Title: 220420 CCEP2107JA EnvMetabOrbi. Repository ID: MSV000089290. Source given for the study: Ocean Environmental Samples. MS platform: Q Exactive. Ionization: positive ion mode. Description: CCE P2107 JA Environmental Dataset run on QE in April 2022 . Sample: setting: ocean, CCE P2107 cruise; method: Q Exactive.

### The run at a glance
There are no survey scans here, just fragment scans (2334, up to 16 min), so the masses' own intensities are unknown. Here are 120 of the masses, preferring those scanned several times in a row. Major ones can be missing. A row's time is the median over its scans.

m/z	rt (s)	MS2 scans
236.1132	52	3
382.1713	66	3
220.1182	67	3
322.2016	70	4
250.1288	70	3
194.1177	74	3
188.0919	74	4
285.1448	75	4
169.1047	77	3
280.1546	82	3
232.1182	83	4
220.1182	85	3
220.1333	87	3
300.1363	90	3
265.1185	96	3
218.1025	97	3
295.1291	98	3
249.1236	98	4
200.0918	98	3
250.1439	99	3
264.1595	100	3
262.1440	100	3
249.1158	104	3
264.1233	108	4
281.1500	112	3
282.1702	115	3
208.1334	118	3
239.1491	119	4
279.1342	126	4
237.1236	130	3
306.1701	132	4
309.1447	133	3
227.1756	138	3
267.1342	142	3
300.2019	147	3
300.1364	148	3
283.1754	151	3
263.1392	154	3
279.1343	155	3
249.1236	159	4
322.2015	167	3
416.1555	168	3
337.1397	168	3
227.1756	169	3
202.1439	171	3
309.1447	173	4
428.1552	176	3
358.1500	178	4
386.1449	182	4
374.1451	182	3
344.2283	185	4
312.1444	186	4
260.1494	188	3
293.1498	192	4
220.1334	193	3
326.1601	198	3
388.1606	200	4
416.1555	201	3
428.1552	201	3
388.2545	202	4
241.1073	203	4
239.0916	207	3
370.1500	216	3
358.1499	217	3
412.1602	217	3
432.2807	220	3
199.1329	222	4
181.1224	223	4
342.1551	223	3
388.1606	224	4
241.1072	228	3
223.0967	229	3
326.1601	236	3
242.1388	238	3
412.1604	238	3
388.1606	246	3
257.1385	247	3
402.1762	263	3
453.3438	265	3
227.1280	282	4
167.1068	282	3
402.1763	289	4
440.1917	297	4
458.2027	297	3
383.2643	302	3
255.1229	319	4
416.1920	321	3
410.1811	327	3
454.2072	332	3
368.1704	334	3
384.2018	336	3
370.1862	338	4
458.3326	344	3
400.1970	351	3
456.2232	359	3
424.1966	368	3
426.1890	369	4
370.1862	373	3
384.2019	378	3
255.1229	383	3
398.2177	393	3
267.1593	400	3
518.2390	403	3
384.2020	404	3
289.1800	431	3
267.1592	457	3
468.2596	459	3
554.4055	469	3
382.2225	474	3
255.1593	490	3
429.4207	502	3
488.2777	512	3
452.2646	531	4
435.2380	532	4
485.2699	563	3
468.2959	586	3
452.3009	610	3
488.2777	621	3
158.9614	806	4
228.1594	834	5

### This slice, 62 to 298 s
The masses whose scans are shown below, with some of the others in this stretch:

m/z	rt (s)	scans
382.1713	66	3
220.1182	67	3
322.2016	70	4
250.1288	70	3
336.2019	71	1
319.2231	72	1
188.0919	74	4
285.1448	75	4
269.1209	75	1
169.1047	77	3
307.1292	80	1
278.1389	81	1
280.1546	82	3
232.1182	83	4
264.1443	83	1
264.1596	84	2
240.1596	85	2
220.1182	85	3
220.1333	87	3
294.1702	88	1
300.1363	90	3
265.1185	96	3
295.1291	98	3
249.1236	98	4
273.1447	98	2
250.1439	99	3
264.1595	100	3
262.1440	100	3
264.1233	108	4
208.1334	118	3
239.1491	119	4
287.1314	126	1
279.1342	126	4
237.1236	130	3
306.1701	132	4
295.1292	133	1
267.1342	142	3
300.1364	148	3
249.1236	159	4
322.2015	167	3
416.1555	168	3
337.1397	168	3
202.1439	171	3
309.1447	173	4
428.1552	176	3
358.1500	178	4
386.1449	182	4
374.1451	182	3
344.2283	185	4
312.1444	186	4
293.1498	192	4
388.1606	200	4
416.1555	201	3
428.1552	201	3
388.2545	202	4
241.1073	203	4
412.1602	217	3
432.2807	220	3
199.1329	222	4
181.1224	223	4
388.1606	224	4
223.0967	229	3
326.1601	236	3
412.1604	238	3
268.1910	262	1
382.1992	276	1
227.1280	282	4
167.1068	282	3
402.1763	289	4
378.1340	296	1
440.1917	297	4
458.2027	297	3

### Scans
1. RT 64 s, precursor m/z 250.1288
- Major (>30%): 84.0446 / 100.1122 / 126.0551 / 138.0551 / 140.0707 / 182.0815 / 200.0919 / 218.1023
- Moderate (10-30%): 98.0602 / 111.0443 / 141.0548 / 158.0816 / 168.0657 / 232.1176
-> Ion C10H20NO6+, likely [M+H]+ of C10H19NO6; structure open. Confidence 0.94.
Peak assignments:
84.0446: C4H6NO+ (C6H14O5 lost)
98.0602: C5H8NO+ (C5H12O5 lost)
100.1122: C6H14N+ (C4H6O6 lost)
111.0443: C6H7O2+
126.0551: C6H8NO2+
138.0551: C7H8NO2+
140.0707: C7H10NO2+
141.0548: C7H9O3+
158.0816: C7H12NO3+ (C3H8O3 lost)
168.0657: C8H10NO3+
182.0815: C9H12NO3+
200.0919: C9H14NO4+
218.1023: C9H16NO5+ (CH4O lost)
232.1176: C10H18NO5+ (H2O lost)

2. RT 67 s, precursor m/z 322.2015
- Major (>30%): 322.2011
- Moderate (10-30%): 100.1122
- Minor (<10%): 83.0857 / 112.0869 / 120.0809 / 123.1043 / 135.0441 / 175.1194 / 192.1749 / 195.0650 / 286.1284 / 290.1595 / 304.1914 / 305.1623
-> Composition C18H28NO4+; not identified further. Confidence 0.97.
Peak assignments:
83.0857: C6H11+
100.1122: C6H14N+
120.0809: C8H10N+
135.0441: C8H7O2+ (C10H21NO2 lost)
192.1749: C13H22N+ (C5H6O4 lost)
195.0650: C10H11O4+ (C8H17N lost)
304.1914: C18H26NO3+ (H2O lost)
322.2011: precursor

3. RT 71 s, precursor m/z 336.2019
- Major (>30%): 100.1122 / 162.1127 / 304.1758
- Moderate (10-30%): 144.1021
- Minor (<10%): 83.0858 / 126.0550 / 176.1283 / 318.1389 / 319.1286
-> Best ion formula, uncertain: C15H30NO7+. Confidence 0.78.
Peak assignments:
83.0858: C6H11+
100.1122: C6H14N+
126.0550: C6H8NO2+
144.1021: C7H14NO2+ (C8H16O5 lost)
162.1127: C7H16NO3+ (C8H14O4 lost)
176.1283: C8H18NO3+ (C7H12O4 lost)
304.1758: C14H26NO6+ (CH4O lost)

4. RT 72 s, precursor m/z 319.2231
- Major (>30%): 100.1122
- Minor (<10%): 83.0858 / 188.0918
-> Best ion formula, uncertain: C15H31N2O5+. This ion alone may not settle the call. Confidence 0.70.
Peak assignments:
83.0858: C6H11+
100.1122: C6H14N+
188.0918: C8H14NO4+ (C7H17NO lost)

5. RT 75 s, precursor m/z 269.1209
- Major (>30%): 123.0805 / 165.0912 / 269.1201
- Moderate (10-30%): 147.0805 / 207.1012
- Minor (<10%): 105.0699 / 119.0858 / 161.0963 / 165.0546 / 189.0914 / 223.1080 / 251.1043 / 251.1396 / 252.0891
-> By mass alone: 165.0912 C10H13O2+, 123.0805 C8H11O+, 119.0858 C9H11+, 105.0699 C8H9+. Candidate ion formulas, none certain: C14H21O3S+, score 0.40.

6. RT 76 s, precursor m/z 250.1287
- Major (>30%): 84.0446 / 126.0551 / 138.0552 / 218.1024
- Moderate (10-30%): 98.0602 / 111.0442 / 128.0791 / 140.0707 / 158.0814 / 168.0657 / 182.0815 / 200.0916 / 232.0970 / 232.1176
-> Ion C10H20NO6+, likely [M+H]+ of C10H19NO6; structure open. Confidence 0.85.
Peak assignments:
84.0446: C4H6NO+ (C6H14O5 lost)
98.0602: C5H8NO+ (C5H12O5 lost)
111.0442: C6H7O2+
126.0551: C6H8NO2+
138.0552: C7H8NO2+
140.0707: C7H10NO2+
158.0814: C7H12NO3+ (C3H8O3 lost)
168.0657: C8H10NO3+
182.0815: C9H12NO3+
200.0916: C9H14NO4+
218.1024: C9H16NO5+ (CH4O lost)
232.1176: C10H18NO5+ (H2O lost)

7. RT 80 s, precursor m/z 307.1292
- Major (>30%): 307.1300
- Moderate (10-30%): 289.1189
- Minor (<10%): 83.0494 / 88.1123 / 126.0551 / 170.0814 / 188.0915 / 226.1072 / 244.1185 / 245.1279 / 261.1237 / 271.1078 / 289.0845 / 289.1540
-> Best ion formula, uncertain: C15H19N2O5+. Confidence 0.72.
Peak assignments:
83.0494: C5H7O+
88.1123: C5H14N+
126.0551: C6H8NO2+ (C9H11NO3 lost)
170.0814: C8H12NO3+ (C7H7NO2 lost)
188.0915: C8H14NO4+ (C7H5NO lost)
226.1072: C11H16NO4+ (C4H3NO lost)
245.1279: C14H17N2O2+ (CH2O3 lost)
261.1237: C14H17N2O3+ (CH2O2 lost)
271.1078: C15H15N2O3+ (2 H2O lost)
289.1189: C15H17N2O4+ (H2O lost)
307.1300: precursor

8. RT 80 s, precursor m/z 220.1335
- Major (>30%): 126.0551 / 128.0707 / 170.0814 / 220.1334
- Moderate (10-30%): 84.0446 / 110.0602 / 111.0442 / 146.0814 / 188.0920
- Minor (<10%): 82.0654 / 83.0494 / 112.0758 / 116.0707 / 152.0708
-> Ion C13H18NO2+, likely [M+H]+ of C13H17NO2; structure open. Confidence 0.79.
Peak assignments:
82.0654: C5H8N+ (C8H10O2 lost)
83.0494: C5H7O+ (C8H11NO lost)
84.0446: C4H6NO+ (C9H12O lost)
110.0602: C6H8NO+ (C7H10O lost)
111.0442: C6H7O2+ (C7H11N lost)
112.0758: C6H10NO+ (C7H8O lost)
116.0707: C5H10NO2+ (C8H8 lost)
126.0551: C6H8NO2+ (C7H10 lost)
128.0707: C6H10NO2+ (C7H8 lost)
152.0708: C8H10NO2+ (C5H8 lost)
220.1334: precursor

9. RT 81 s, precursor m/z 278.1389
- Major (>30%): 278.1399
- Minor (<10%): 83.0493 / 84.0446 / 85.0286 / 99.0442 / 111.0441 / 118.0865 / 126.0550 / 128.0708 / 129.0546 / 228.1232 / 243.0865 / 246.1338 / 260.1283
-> Composition C15H20NO4+; not identified further. Confidence 0.99.
Peak assignments:
83.0493: C5H7O+ (C10H13NO3 lost)
84.0446: C4H6NO+ (C11H14O3 lost)
85.0286: C4H5O2+ (C11H15NO2 lost)
99.0442: C5H7O2+ (C10H13NO2 lost)
111.0441: C6H7O2+ (C9H13NO2 lost)
118.0865: C5H12NO2+ (C10H8O2 lost)
126.0550: C6H8NO2+ (C9H12O2 lost)
128.0708: C6H10NO2+ (C9H10O2 lost)
129.0546: C6H9O3+ (C9H11NO lost)
228.1232: C11H18NO4+ (C4H2 lost)
260.1283: C15H18NO3+ (H2O lost)
278.1399: precursor

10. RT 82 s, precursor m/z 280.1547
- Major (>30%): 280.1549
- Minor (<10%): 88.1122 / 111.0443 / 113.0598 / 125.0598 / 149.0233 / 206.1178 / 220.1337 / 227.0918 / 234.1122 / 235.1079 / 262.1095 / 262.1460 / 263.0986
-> Composition C15H22NO4+; not identified further. Confidence 0.91.
Peak assignments:
88.1122: C5H14N+ (C10H8O4 lost)
111.0443: C6H7O2+ (C9H15NO2 lost)
113.0598: C6H9O2+ (C9H13NO2 lost)
125.0598: C7H9O2+ (C8H13NO2 lost)
149.0233: C8H5O3+ (C7H17NO lost)
206.1178: C12H16NO2+ (C3H6O2 lost)
220.1337: C13H18NO2+ (C2H4O2 lost)
234.1122: C13H16NO3+ (C2H6O lost)
280.1549: precursor

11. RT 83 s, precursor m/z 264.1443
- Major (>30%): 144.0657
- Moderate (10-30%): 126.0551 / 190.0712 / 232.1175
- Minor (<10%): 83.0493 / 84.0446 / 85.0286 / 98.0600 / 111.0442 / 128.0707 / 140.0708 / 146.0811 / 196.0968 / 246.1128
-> Ion C11H22NO6+, likely [M+H]+ of C11H21NO6; structure open. Confidence 0.86.
Peak assignments:
83.0493: C5H7O+ (C6H15NO5 lost)
84.0446: C4H6NO+ (C7H16O5 lost)
85.0286: C4H5O2+ (C7H17NO4 lost)
98.0600: C5H8NO+ (C6H14O5 lost)
111.0442: C6H7O2+
126.0551: C6H8NO2+
128.0707: C6H10NO2+ (C5H12O4 lost)
140.0708: C7H10NO2+
144.0657: C6H10NO3+ (C5H12O3 lost)
146.0811: C6H12NO3+ (C5H10O3 lost)
190.0712: C7H12NO5+ (C4H10O lost)
196.0968: C10H14NO3+
232.1175: C10H18NO5+ (CH4O lost)

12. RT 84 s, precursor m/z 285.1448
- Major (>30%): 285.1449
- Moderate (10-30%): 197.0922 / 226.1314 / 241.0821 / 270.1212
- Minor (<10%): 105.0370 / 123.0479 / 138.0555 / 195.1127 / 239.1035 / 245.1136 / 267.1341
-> [M+H]+, C13H20N2O5, CC=CNC1=C(OC)C(=NCC(=O)O)CC(O)(CO)C1, Palythene [level 2] Alternative with the same formula: CCC=NC1=C(OC)C(=NCC(=O)O)CC(O)(CO)C1.
Peak assignments:
138.0555: C7H8NO2+ (C6H13NO3 lost)
195.1127: C10H15N2O2+ (C3H6O3 lost)
197.0922: C9H13N2O3+ (C4H8O2 lost)
226.1314: C11H18N2O3+•
239.1035: C11H15N2O4+ (C2H6O lost)
241.0821: C10H13N2O5+ (C3H8 lost)
267.1341: C13H19N2O4+ (H2O lost)
270.1212: C12H18N2O5+•
285.1449: precursor

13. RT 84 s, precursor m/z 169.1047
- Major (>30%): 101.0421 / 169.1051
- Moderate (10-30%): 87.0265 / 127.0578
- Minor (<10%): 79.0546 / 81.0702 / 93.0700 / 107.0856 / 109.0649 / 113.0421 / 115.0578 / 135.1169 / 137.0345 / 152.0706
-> Composition C10H17S+; not identified further. Confidence 1.00.
Peak assignments:
79.0546: C6H7+ (C4H10S lost)
81.0702: C6H9+ (C4H8S lost)
87.0265: C4H7S+ (C6H10 lost)
93.0700: C7H9+ (C3H8S lost)
101.0421: C5H9S+ (C5H8 lost)
107.0856: C8H11+ (C2H6S lost)
113.0421: C6H9S+ (C4H8 lost)
115.0578: C6H11S+ (C4H6 lost)
127.0578: C7H11S+ (C3H6 lost)
135.1169: C10H15+ (H2S lost)
169.1051: precursor

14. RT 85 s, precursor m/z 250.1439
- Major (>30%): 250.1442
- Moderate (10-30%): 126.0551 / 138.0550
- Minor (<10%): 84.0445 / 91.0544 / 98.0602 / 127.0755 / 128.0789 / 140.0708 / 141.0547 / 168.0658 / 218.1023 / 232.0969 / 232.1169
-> Composition C14H20NO3+; not identified further. Confidence 1.00.
Peak assignments:
84.0445: C4H6NO+ (C10H14O2 lost)
91.0544: C7H7+ (C7H13NO3 lost)
98.0602: C5H8NO+ (C9H12O2 lost)
126.0551: C6H8NO2+ (C8H12O lost)
127.0755: C7H11O2+ (C7H9NO lost)
138.0550: C7H8NO2+ (C7H12O lost)
140.0708: C7H10NO2+ (C7H10O lost)
141.0547: C7H9O3+ (C7H11N lost)
168.0658: C8H10NO3+ (C6H10 lost)
250.1442: precursor

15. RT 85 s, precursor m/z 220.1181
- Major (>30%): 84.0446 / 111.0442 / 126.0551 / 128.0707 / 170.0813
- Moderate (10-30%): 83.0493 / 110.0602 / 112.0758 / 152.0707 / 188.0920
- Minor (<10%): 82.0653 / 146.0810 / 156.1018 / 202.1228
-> Ion C9H18NO5+, likely [M+H]+ of C9H17NO5; structure open. Confidence 0.98. Likely class: Organooxygen compounds.
Peak assignments:
82.0653: C5H8N+ (C4H10O5 lost)
83.0493: C5H7O+ (C4H11NO4 lost)
84.0446: C4H6NO+ (C5H12O4 lost)
110.0602: C6H8NO+
111.0442: C6H7O2+
112.0758: C6H10NO+ (C3H8O4 lost)
126.0551: C6H8NO2+
128.0707: C6H10NO2+ (C3H8O3 lost)
146.0810: C6H12NO3+ (C3H6O2 lost)
152.0707: C8H10NO2+
156.1018: C8H14NO2+ (CH2O2 + H2O lost)
170.0813: C8H12NO3+
188.0920: C8H14NO4+ (CH4O lost)

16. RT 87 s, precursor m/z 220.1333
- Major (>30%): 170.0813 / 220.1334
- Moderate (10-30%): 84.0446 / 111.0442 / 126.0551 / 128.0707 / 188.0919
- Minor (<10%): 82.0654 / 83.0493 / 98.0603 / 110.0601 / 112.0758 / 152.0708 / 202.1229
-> Ion C13H18NO2+, likely [M+H]+ of C13H17NO2; structure open. Confidence 0.79.
Peak assignments:
82.0654: C5H8N+ (C8H10O2 lost)
83.0493: C5H7O+ (C8H11NO lost)
84.0446: C4H6NO+ (C9H12O lost)
98.0603: C5H8NO+ (C8H10O lost)
110.0601: C6H8NO+ (C7H10O lost)
111.0442: C6H7O2+ (C7H11N lost)
112.0758: C6H10NO+ (C7H8O lost)
126.0551: C6H8NO2+ (C7H10 lost)
128.0707: C6H10NO2+ (C7H8 lost)
152.0708: C8H10NO2+ (C5H8 lost)
202.1229: C13H16NO+ (H2O lost)
220.1334: precursor

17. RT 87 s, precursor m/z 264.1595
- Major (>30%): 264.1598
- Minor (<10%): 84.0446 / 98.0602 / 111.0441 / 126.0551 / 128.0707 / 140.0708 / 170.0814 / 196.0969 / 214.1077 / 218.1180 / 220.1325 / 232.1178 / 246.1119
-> Best ion formula, uncertain: C15H22NO3+. Confidence 0.81.
Peak assignments:
84.0446: C4H6NO+ (C11H16O2 lost)
98.0602: C5H8NO+ (C10H14O2 lost)
111.0441: C6H7O2+ (C9H15NO lost)
126.0551: C6H8NO2+ (C9H14O lost)
128.0707: C6H10NO2+ (C9H12O lost)
140.0708: C7H10NO2+ (C8H12O lost)
170.0814: C8H12NO3+ (C7H10 lost)
196.0969: C10H14NO3+ (C5H8 lost)
218.1180: C13H16NO2+ (C2H6O lost)
220.1325: C13H18NO2+ (C2H4O lost)
264.1598: precursor

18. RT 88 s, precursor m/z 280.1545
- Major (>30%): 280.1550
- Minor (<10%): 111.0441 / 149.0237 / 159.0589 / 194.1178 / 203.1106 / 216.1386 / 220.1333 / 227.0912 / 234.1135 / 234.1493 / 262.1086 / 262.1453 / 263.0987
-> Composition C15H22NO4+; not identified further. Confidence 0.90.
Peak assignments:
111.0441: C6H7O2+ (C9H15NO2 lost)
149.0237: C8H5O3+ (C7H17NO lost)
194.1178: C11H16NO2+ (C4H6O2 lost)
216.1386: C14H18NO+ (CH2O2 + H2O lost)
220.1333: C13H18NO2+ (C2H4O2 lost)
234.1135: C13H16NO3+ (C2H6O lost)
234.1493: C14H20NO2+ (CH2O2 lost)
280.1550: precursor

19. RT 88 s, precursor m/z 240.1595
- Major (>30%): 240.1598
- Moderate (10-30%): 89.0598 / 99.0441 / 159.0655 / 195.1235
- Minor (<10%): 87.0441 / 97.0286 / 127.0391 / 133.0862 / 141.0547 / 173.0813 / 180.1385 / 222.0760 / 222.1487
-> Ion C13H22NO3+, likely [M+H]+ of C13H21NO3; structure open. Confidence 0.77.
Peak assignments:
87.0441: C4H7O2+ (C9H15NO lost)
97.0286: C5H5O2+ (C8H17NO lost)
99.0441: C5H7O2+ (C8H15NO lost)
127.0391: C6H7O3+ (C7H15N lost)
141.0547: C7H9O3+ (C6H13N lost)
180.1385: C11H18NO+ (C2H4O2 lost)
222.1487: C13H20NO2+ (H2O lost)
240.1598: precursor

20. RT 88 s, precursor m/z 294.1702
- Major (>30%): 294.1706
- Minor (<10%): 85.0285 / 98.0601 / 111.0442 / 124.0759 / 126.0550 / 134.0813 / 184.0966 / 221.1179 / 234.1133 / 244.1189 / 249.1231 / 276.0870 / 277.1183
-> Composition C16H24NO4+; not identified further. Confidence 0.93.
Peak assignments:
85.0285: C4H5O2+
98.0601: C5H8NO+ (C11H16O3 lost)
111.0442: C6H7O2+ (C10H17NO2 lost)
124.0759: C7H10NO+ (C9H14O3 lost)
126.0550: C6H8NO2+ (C10H16O2 lost)
134.0813: C5H12NO3+ (C11H12O lost)
184.0966: C9H14NO3+ (C7H10O lost)
221.1179: C13H17O3+ (C3H7NO lost)
234.1133: C13H16NO3+ (C3H8O lost)
294.1706: precursor

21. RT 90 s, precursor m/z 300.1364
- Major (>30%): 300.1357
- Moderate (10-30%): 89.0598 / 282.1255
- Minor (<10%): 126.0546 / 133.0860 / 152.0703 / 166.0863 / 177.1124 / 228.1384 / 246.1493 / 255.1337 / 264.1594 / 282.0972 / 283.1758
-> Losses from the precursor: H2O to 282.1255. By mass alone: 89.0598 C4H9O2+. Commonly read as 89.0598 (polyethylene glycol unit), though other structures fit. Candidate ion formulas, none certain: C14H23NO4P+, score 0.69; C15H23ClNO3+, score 0.28. The first would be C14H22NO4P as [M+H]+.

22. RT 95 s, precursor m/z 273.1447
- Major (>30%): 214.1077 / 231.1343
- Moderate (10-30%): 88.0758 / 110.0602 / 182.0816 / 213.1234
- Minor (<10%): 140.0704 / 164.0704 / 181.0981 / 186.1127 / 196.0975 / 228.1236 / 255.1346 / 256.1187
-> Composition C12H21N2O5+; not identified further. Confidence 0.99.
Peak assignments:
88.0758: C4H10NO+ (C8H11NO4 lost)
110.0602: C6H8NO+ (C6H13NO4 lost)
140.0704: C7H10NO2+ (C5H11NO3 lost)
164.0704: C9H10NO2+
181.0981: C9H13N2O2+ (C3H8O3 lost)
182.0816: C9H12NO3+ (C3H9NO2 lost)
186.1127: C9H16NO3+ (C3H5NO2 lost)
196.0975: C10H14NO3+ (C2H7NO2 lost)
213.1234: C10H17N2O3+ (C2H4O2 lost)
214.1077: C10H16NO4+ (C2H5NO lost)
228.1236: C11H18NO4+ (CH3NO lost)
231.1343: C10H19N2O4+ (C2H2O lost)
255.1346: C12H19N2O4+ (H2O lost)
256.1187: C12H18NO5+ (NH3 lost)

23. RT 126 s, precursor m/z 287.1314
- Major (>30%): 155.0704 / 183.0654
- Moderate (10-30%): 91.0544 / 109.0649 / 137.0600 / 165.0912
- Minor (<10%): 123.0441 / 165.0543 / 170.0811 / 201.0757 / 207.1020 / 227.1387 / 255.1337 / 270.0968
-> Candidate ion formulas, none certain: C14H23O4S+, score 0.56. The first would be C14H22O4S as [M+H]+. Under C14H23O4S+: peaks explained: 207.1020 C12H15O3+, 183.0654 C9H11O4+, 165.0912 C10H13O2+, 165.0543 C9H9O3+, 155.0704 C8H11O3+, 137.0600 C8H9O2+, 123.0441 C7H7O2+, 109.0649 C7H9O+, 91.0544 C7H7+.

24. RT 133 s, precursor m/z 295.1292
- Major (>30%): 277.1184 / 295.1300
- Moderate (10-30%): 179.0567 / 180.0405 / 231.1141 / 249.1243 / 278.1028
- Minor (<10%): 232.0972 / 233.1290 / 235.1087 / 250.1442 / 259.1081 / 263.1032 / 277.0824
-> Best ion formula, uncertain: C14H19N2O5+. Confidence 0.81.
Peak assignments:
232.0972: C13H14NO3+ (CH5NO2 lost)
233.1290: C13H17N2O2+ (CH2O3 lost)
235.1087: C12H15N2O3+ (C2H4O2 lost)
249.1243: C13H17N2O3+ (CH2O2 lost)
259.1081: C14H15N2O3+ (2 H2O lost)
263.1032: C13H15N2O4+ (CH4O lost)
277.1184: C14H17N2O4+ (H2O lost)
278.1028: C14H16NO5+ (NH3 lost)
295.1300: precursor

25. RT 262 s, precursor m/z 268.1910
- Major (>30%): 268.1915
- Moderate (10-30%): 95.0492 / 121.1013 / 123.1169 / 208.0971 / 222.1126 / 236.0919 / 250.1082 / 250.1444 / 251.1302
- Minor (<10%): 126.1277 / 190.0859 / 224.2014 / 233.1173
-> Composition C15H26NO3+; not identified further.

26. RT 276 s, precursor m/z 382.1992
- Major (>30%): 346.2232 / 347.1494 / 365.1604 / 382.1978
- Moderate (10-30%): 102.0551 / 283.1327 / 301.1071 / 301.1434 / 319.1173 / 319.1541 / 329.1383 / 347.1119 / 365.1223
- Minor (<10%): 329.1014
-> Likely calcium adduct ion: CaC15H33N3O4Na+. Confidence 0.56.

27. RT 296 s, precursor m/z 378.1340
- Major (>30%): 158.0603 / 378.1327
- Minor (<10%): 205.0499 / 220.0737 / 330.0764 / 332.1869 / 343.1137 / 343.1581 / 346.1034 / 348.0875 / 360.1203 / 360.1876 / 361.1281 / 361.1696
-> Ion C22H20NO5+, likely [M+H]+ of C22H19NO5; structure open. Confidence 0.88.
Peak assignments:
158.0603: C10H8NO+
205.0499: C11H9O4+ (C11H11NO lost)
220.0737: C12H12O4+•
330.0764: C20H12NO4+
348.0875: C20H14NO5+ (C2H6 lost)
378.1327: precursor

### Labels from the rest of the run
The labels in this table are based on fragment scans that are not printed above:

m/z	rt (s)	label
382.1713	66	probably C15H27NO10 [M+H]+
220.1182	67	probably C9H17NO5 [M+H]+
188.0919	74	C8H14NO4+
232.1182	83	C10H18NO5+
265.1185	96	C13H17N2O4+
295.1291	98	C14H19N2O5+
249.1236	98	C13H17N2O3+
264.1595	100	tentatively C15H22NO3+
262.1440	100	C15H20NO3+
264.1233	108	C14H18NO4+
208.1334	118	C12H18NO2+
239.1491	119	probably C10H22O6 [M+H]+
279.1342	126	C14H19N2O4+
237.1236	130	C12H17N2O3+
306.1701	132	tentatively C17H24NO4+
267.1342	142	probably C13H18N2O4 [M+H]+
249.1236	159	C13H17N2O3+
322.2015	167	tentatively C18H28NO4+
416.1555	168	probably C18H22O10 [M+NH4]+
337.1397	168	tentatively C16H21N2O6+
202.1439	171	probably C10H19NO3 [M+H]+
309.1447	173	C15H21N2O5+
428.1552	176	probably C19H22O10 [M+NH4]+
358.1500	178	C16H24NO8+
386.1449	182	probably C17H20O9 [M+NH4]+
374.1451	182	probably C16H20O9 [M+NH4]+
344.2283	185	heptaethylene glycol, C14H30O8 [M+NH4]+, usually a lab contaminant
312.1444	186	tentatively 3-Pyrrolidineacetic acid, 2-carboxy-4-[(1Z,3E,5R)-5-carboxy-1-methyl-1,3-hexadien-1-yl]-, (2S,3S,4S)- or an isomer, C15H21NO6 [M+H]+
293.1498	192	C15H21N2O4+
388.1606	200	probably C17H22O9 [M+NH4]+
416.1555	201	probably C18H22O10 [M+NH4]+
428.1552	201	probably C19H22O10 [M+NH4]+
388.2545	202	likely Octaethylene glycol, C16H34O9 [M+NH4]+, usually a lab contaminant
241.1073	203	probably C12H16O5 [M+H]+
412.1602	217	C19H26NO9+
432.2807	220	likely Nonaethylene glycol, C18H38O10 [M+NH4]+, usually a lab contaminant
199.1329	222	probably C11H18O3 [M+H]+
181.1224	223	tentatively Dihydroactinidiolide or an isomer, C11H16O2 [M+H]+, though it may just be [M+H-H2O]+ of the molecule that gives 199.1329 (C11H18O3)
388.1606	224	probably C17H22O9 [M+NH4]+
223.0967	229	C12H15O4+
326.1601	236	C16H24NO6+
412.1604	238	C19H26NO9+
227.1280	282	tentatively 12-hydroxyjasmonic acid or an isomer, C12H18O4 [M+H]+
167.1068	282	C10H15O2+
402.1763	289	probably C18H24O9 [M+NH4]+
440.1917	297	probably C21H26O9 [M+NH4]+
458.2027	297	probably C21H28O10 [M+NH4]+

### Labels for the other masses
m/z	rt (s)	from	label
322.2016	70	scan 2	C18H28NO4+
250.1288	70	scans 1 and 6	probably C10H19NO6 [M+H]+
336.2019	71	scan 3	tentatively C15H30NO7+
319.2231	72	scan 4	tentatively C15H31N2O5+
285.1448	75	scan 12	putatively Palythene or an isomer, C13H20N2O5 [M+H]+
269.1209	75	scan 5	not assigned
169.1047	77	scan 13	C10H17S+
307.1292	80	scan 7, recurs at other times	tentatively C15H19N2O5+ (perhaps background, or a peak's tail)
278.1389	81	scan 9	C15H20NO4+
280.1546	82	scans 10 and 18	C15H22NO4+
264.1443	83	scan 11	probably C11H21NO6 [M+H]+
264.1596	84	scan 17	tentatively C15H22NO3+
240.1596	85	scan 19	probably C13H21NO3 [M+H]+
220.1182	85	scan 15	probably C9H17NO5 [M+H]+
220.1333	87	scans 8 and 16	probably C13H17NO2 [M+H]+
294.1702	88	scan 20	C16H24NO4+
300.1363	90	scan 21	not assigned
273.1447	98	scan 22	C12H21N2O5+
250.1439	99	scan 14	C14H20NO3+
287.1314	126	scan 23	not assigned
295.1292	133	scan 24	tentatively C14H19N2O5+
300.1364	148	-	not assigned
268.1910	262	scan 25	probably C15H26NO3+
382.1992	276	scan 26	probably a calcium adduct ion
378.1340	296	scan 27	probably C22H19NO5 [M+H]+